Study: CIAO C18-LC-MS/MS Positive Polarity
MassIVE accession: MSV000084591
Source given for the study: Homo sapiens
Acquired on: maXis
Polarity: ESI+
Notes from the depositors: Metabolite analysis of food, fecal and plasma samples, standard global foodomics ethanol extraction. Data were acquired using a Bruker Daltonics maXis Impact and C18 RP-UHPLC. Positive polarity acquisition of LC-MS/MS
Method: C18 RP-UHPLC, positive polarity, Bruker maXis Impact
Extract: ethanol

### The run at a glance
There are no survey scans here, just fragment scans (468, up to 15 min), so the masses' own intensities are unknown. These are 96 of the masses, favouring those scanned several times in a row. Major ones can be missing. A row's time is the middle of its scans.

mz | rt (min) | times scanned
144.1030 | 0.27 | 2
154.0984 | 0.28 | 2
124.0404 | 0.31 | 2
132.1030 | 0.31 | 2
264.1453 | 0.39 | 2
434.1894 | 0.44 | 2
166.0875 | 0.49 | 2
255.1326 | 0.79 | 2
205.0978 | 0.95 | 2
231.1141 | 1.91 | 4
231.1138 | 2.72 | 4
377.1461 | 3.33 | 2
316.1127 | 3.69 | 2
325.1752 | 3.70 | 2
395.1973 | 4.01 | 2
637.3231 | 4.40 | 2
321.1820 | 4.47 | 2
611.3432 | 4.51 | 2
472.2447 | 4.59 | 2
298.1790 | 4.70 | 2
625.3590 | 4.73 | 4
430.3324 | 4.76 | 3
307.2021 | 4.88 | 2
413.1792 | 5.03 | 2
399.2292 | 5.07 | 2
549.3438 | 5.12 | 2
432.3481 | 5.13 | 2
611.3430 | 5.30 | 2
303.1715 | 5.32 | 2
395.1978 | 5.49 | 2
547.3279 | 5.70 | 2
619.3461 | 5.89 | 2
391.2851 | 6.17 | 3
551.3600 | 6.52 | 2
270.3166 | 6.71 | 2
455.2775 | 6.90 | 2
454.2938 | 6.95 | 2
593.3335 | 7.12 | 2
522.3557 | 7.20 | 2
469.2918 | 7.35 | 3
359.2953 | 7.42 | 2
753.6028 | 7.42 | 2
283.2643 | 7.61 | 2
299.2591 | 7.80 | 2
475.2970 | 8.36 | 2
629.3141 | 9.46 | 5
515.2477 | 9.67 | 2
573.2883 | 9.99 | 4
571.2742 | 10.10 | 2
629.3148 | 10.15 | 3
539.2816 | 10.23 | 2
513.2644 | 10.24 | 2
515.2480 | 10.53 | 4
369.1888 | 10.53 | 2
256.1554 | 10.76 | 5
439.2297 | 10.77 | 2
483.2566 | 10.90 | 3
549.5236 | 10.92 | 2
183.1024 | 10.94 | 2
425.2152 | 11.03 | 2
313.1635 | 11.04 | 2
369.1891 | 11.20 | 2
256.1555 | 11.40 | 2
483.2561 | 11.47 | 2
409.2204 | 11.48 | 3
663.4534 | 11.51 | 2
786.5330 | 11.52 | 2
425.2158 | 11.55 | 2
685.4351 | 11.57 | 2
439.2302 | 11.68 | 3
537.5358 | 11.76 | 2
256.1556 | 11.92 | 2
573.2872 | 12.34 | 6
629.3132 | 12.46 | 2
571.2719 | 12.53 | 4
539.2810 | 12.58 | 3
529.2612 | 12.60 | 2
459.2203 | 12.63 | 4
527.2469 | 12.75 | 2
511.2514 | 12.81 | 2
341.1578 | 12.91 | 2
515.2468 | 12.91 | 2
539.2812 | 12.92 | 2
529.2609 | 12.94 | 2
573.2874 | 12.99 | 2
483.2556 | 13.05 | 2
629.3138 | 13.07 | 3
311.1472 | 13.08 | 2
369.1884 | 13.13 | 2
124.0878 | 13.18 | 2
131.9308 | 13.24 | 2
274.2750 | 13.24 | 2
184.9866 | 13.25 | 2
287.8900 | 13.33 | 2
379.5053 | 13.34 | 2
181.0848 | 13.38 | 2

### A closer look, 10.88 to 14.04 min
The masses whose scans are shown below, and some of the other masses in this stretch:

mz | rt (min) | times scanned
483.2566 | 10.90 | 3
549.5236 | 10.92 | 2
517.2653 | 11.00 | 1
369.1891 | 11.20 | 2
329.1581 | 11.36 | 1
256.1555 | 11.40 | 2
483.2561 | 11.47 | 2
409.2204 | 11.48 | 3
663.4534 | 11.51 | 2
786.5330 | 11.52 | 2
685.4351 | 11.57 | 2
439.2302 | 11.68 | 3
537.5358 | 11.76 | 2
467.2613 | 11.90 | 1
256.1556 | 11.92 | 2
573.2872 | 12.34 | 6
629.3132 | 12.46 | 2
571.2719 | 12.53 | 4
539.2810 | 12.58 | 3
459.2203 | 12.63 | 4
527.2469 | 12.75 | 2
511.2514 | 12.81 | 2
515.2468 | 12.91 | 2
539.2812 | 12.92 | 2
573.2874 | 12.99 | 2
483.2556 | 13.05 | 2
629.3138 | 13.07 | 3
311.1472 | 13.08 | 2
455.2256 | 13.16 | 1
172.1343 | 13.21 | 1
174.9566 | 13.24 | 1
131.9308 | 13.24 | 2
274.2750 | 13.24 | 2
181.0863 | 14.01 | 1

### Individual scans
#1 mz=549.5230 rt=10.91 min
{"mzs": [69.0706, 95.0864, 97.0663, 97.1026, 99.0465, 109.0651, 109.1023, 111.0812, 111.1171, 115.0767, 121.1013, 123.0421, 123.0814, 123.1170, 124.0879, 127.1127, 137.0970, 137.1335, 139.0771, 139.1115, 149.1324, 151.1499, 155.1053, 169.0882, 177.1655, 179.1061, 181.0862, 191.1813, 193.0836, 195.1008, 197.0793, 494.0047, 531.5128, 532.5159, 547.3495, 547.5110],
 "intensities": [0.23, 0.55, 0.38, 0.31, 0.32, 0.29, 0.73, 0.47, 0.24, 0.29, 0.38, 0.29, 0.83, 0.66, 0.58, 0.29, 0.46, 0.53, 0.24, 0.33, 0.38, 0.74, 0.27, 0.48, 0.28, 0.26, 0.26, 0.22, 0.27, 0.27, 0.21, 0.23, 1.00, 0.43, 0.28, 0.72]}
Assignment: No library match. No confident formula. Mass differences fit H2O to 531.5128. By mass alone: 169.0882 C9H13O3+, 151.1499 C11H19+, 137.1335 C10H17+, 115.0767 C6H11O2+, 111.1171 C8H15+, 109.1023 C8H13+, 97.1026 C7H13+, 97.0663 C6H9O+, 95.0864 C7H11+, 69.0706 C5H9+.

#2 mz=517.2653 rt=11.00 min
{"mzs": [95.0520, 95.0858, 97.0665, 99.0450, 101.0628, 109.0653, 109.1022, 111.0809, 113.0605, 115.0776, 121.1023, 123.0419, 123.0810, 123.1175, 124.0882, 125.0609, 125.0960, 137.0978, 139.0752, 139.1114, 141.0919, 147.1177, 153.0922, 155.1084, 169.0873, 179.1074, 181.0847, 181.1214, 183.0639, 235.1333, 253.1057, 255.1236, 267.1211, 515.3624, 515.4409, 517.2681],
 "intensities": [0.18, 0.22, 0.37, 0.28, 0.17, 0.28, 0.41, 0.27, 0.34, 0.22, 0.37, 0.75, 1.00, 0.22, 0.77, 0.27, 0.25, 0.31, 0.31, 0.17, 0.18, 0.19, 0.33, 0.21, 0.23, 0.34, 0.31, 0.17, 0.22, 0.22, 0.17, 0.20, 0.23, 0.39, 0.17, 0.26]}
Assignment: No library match. No confident formula. By mass alone: 155.1084 C9H15O2+, 147.1177 C11H15+, 123.1175 C9H15+, 109.1022 C8H13+, 97.0665 C6H9O+, 95.0858 C7H11+.

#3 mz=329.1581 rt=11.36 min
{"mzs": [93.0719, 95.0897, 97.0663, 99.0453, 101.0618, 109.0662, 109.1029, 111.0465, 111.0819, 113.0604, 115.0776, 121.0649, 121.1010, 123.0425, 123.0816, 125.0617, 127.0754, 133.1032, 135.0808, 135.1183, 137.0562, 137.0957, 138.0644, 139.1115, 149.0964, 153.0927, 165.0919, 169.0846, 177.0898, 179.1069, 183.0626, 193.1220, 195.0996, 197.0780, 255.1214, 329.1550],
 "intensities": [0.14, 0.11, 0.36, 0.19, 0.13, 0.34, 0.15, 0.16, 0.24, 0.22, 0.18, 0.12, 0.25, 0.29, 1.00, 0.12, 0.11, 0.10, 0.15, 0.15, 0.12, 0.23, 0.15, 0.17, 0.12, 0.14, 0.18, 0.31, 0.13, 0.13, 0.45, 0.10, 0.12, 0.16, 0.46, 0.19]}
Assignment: Best ion formula, uncertain: C14H26NaO7+. The call may need more than this one scan. Confidence 0.57.
Peak assignments: 255.1214 C11H20NaO5+ (C3H6O2 lost); 193.1220 C10H18NaO2+ (C4H8O5 lost); 179.1069 C9H16NaO2+ (C5H10O5 lost); 177.0898 C9H14NaO2+ (C5H12O5 lost); 169.0846 C7H14NaO3+ (C7H12O4 lost); 165.0919 C10H13O2+; 153.0927 C9H13O2+; 149.0964 C10H13O+; 139.1115 C7H16NaO+ (C7H10O6 lost); 135.1183 C10H15+; 135.0808 C9H11O+; 133.1032 C10H13+; 125.0617 C7H9O2+; 121.0649 C8H9O+; 113.0604 C6H9O2+; 111.0819 C7H11O+; 109.1029 C8H13+; 109.0662 C7H9O+; 99.0453 C5H7O2+; 97.0663 C6H9O+

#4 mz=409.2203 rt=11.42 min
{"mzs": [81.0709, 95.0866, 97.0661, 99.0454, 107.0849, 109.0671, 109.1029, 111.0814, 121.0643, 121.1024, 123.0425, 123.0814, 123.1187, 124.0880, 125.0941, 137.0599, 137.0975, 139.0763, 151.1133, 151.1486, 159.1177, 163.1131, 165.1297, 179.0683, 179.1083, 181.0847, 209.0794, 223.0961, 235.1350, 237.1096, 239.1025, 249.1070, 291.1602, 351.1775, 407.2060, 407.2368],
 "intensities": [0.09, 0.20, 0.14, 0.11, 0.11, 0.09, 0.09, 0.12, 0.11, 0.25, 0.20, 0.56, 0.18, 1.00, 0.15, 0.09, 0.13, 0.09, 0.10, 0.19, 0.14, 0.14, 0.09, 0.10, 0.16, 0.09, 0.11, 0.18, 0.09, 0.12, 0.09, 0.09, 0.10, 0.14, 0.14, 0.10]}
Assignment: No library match. Formula candidates: C20H34NaO7+ 0.10. By mass alone: 165.1297 C11H17O+, 159.1177 C12H15+, 123.1187 C9H15+, 109.1029 C8H13+, 99.0454 C5H7O2+, 97.0661 C6H9O+, 95.0866 C7H11+, 81.0709 C6H9+.

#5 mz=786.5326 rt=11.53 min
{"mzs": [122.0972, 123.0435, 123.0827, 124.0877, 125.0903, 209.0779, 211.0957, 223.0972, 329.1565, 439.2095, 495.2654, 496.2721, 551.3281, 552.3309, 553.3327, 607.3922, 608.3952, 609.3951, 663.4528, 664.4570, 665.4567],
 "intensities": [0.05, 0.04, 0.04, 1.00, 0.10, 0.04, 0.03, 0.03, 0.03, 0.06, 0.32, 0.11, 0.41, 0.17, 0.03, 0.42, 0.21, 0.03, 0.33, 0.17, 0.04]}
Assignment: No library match. No confident formula. By mass alone: 124.0877 C6H10N3+, 122.0972 C8H12N+.

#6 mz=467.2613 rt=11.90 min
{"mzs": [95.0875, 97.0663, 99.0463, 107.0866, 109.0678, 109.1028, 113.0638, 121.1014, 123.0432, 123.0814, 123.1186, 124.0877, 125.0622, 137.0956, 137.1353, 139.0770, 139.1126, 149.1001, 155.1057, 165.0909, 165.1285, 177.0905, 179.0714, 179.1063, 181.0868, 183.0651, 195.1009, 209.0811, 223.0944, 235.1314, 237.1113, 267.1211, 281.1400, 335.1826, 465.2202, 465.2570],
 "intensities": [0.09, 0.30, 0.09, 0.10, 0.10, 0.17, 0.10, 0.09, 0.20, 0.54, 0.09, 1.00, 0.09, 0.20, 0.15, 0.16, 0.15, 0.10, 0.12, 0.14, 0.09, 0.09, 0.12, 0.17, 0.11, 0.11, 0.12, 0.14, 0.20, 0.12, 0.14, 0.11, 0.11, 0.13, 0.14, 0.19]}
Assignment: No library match. Formula candidates: C21H35N6O6+ 0.32. By mass alone: 124.0877 C6H10N3+, 123.1186 C9H15+, 109.1028 C8H13+, 107.0866 C8H11+, 97.0663 C6H9O+.

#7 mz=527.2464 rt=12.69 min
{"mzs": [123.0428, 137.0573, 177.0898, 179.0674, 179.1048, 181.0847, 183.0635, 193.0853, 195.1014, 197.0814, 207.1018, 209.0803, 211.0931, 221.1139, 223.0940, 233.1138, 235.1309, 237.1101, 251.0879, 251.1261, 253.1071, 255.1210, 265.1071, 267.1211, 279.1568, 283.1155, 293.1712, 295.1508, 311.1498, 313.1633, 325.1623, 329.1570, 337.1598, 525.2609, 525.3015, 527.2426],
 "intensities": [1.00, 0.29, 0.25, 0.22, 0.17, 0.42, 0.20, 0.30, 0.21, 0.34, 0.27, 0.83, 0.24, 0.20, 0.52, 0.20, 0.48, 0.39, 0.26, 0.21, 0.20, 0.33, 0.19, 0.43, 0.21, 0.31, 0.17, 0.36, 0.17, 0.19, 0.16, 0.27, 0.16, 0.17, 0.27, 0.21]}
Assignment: Best ion formula, uncertain: C24H40NaO11+. The call may need more than this one scan. Confidence 0.68.
Peak assignments: 313.1633 C14H26NaO6+; 283.1155 C21H15O+; 267.1211 C12H20NaO5+; 265.1071 C12H18NaO5+; 255.1210 C11H20NaO5+; 253.1071 C11H18NaO5+; 251.1261 C12H20NaO4+; 251.0879 C20H11+; 207.1018 C10H16NaO3+; 193.0853 C9H14NaO3+; 183.0635 C7H12NaO4+; 181.0847 C8H14NaO3+; 179.1048 C9H16NaO2+; 177.0898 C9H14NaO2+

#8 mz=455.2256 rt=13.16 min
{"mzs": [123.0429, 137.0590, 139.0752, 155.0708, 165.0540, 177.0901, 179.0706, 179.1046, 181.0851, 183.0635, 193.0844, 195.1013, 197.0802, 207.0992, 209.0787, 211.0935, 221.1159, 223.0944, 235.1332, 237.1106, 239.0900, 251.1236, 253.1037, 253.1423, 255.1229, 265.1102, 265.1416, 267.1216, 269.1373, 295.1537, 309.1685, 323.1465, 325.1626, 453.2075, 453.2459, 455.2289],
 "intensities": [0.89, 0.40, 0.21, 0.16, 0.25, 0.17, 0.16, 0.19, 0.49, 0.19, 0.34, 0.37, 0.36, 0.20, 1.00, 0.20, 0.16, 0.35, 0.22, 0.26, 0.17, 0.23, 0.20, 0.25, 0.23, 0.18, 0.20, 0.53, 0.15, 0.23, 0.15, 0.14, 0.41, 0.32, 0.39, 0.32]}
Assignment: Best ion formula, uncertain: C21H36NaO9+. A better scan would help confirm this. Confidence 0.76.
Peak assignments: 455.2289 C21H36NaO9+ (precursor); 309.1685 C15H26NaO5+ (C6H10O4 lost); 295.1537 C14H24NaO5+ (C7H12O4 lost); 269.1373 C12H22NaO5+ (C9H14O4 lost); 267.1216 C12H20NaO5+ (C9H16O4 lost); 255.1229 C11H20NaO5+; 253.1423 C12H22NaO4+; 239.0900 C10H16NaO5+; 235.1332 C12H20NaO3+; 221.1159 C11H18NaO3+; 193.0844 C9H14NaO3+; 183.0635 C7H12NaO4+; 181.0851 C8H14NaO3+; 179.0706 C8H12NaO3+; 177.0901 C9H14NaO2+; 165.0540 C7H10NaO3+; 155.0708 C8H11O3+; 139.0752 C6H12NaO2+

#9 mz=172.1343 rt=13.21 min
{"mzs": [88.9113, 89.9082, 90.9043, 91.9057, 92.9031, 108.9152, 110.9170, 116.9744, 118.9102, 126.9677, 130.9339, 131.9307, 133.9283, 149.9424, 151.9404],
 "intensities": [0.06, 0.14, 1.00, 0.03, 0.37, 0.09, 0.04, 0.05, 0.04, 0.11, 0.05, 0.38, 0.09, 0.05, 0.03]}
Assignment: Best ion formula, uncertain: C9H18NO2+. Some main peaks are unassigned, so the spectrum may be mixed.

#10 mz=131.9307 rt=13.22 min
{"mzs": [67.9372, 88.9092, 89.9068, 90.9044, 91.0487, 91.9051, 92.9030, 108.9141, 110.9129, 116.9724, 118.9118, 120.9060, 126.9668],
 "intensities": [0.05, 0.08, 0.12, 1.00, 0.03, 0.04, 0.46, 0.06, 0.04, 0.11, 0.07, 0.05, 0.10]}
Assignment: Likely inorganic or metal-containing ion. Confidence 0.80.

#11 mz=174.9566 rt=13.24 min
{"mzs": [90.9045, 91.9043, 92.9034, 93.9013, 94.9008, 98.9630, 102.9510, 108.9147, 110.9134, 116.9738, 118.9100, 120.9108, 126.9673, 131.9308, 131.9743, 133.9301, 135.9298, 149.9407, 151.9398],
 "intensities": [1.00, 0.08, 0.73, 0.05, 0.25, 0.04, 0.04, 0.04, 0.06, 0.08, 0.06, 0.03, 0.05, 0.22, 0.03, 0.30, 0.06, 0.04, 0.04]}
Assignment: Likely inorganic or metal-containing ion. Confidence 0.80.

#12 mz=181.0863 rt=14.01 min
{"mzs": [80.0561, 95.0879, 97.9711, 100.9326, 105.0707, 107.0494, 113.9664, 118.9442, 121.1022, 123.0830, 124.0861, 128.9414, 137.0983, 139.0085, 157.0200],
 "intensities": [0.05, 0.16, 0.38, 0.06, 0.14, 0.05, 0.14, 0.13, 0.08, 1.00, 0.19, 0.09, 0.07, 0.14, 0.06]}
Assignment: Best ion formula, uncertain: C10H13O3+. The call may need more than this one scan. Some main peaks are unassigned, so the spectrum may be mixed.

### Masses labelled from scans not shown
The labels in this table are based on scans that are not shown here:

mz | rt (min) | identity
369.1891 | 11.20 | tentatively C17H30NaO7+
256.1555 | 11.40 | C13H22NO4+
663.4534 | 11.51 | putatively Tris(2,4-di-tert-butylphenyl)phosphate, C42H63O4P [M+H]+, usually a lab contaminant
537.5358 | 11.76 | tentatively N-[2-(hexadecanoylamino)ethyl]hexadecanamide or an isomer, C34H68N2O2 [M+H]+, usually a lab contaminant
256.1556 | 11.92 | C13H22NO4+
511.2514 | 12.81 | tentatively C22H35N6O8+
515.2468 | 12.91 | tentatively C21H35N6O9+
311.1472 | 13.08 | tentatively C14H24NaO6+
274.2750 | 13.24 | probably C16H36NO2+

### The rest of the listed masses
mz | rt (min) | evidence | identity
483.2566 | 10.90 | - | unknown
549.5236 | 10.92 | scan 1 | unknown
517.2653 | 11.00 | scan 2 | unknown
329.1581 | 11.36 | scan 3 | tentatively C14H26NaO7+
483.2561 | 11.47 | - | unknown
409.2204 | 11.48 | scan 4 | unknown
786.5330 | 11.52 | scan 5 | unknown
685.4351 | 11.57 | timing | probably [M+Na]+ of the molecule that gives 663.4534 (putatively Tris(2,4-di-tert-butylphenyl)phosphate), usually a lab contaminant
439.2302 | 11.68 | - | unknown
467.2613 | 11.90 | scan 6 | unknown
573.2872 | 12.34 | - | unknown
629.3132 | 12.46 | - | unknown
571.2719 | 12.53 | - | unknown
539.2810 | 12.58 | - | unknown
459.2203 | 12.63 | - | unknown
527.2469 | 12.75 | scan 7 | tentatively C24H40NaO11+
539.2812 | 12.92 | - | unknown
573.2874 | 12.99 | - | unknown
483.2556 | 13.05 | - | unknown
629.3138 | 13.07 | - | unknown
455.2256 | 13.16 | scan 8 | tentatively C21H36NaO9+
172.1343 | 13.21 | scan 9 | tentatively C9H18NO2+ (the spectrum may be mixed)
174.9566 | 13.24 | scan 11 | probably an inorganic or metal-containing ion
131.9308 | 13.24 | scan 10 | probably an inorganic or metal-containing ion
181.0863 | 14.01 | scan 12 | tentatively C10H13O3+ (the spectrum may be mixed)

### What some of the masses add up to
- At 11.51 min, 2 masses probably come from one molecule, putatively Tris(2,4-di-tert-butylphenyl)phosphate (C42H63O4P), usually a lab contaminant: 663.4534 [M+H]+ and 685.4351 [M+Na]+.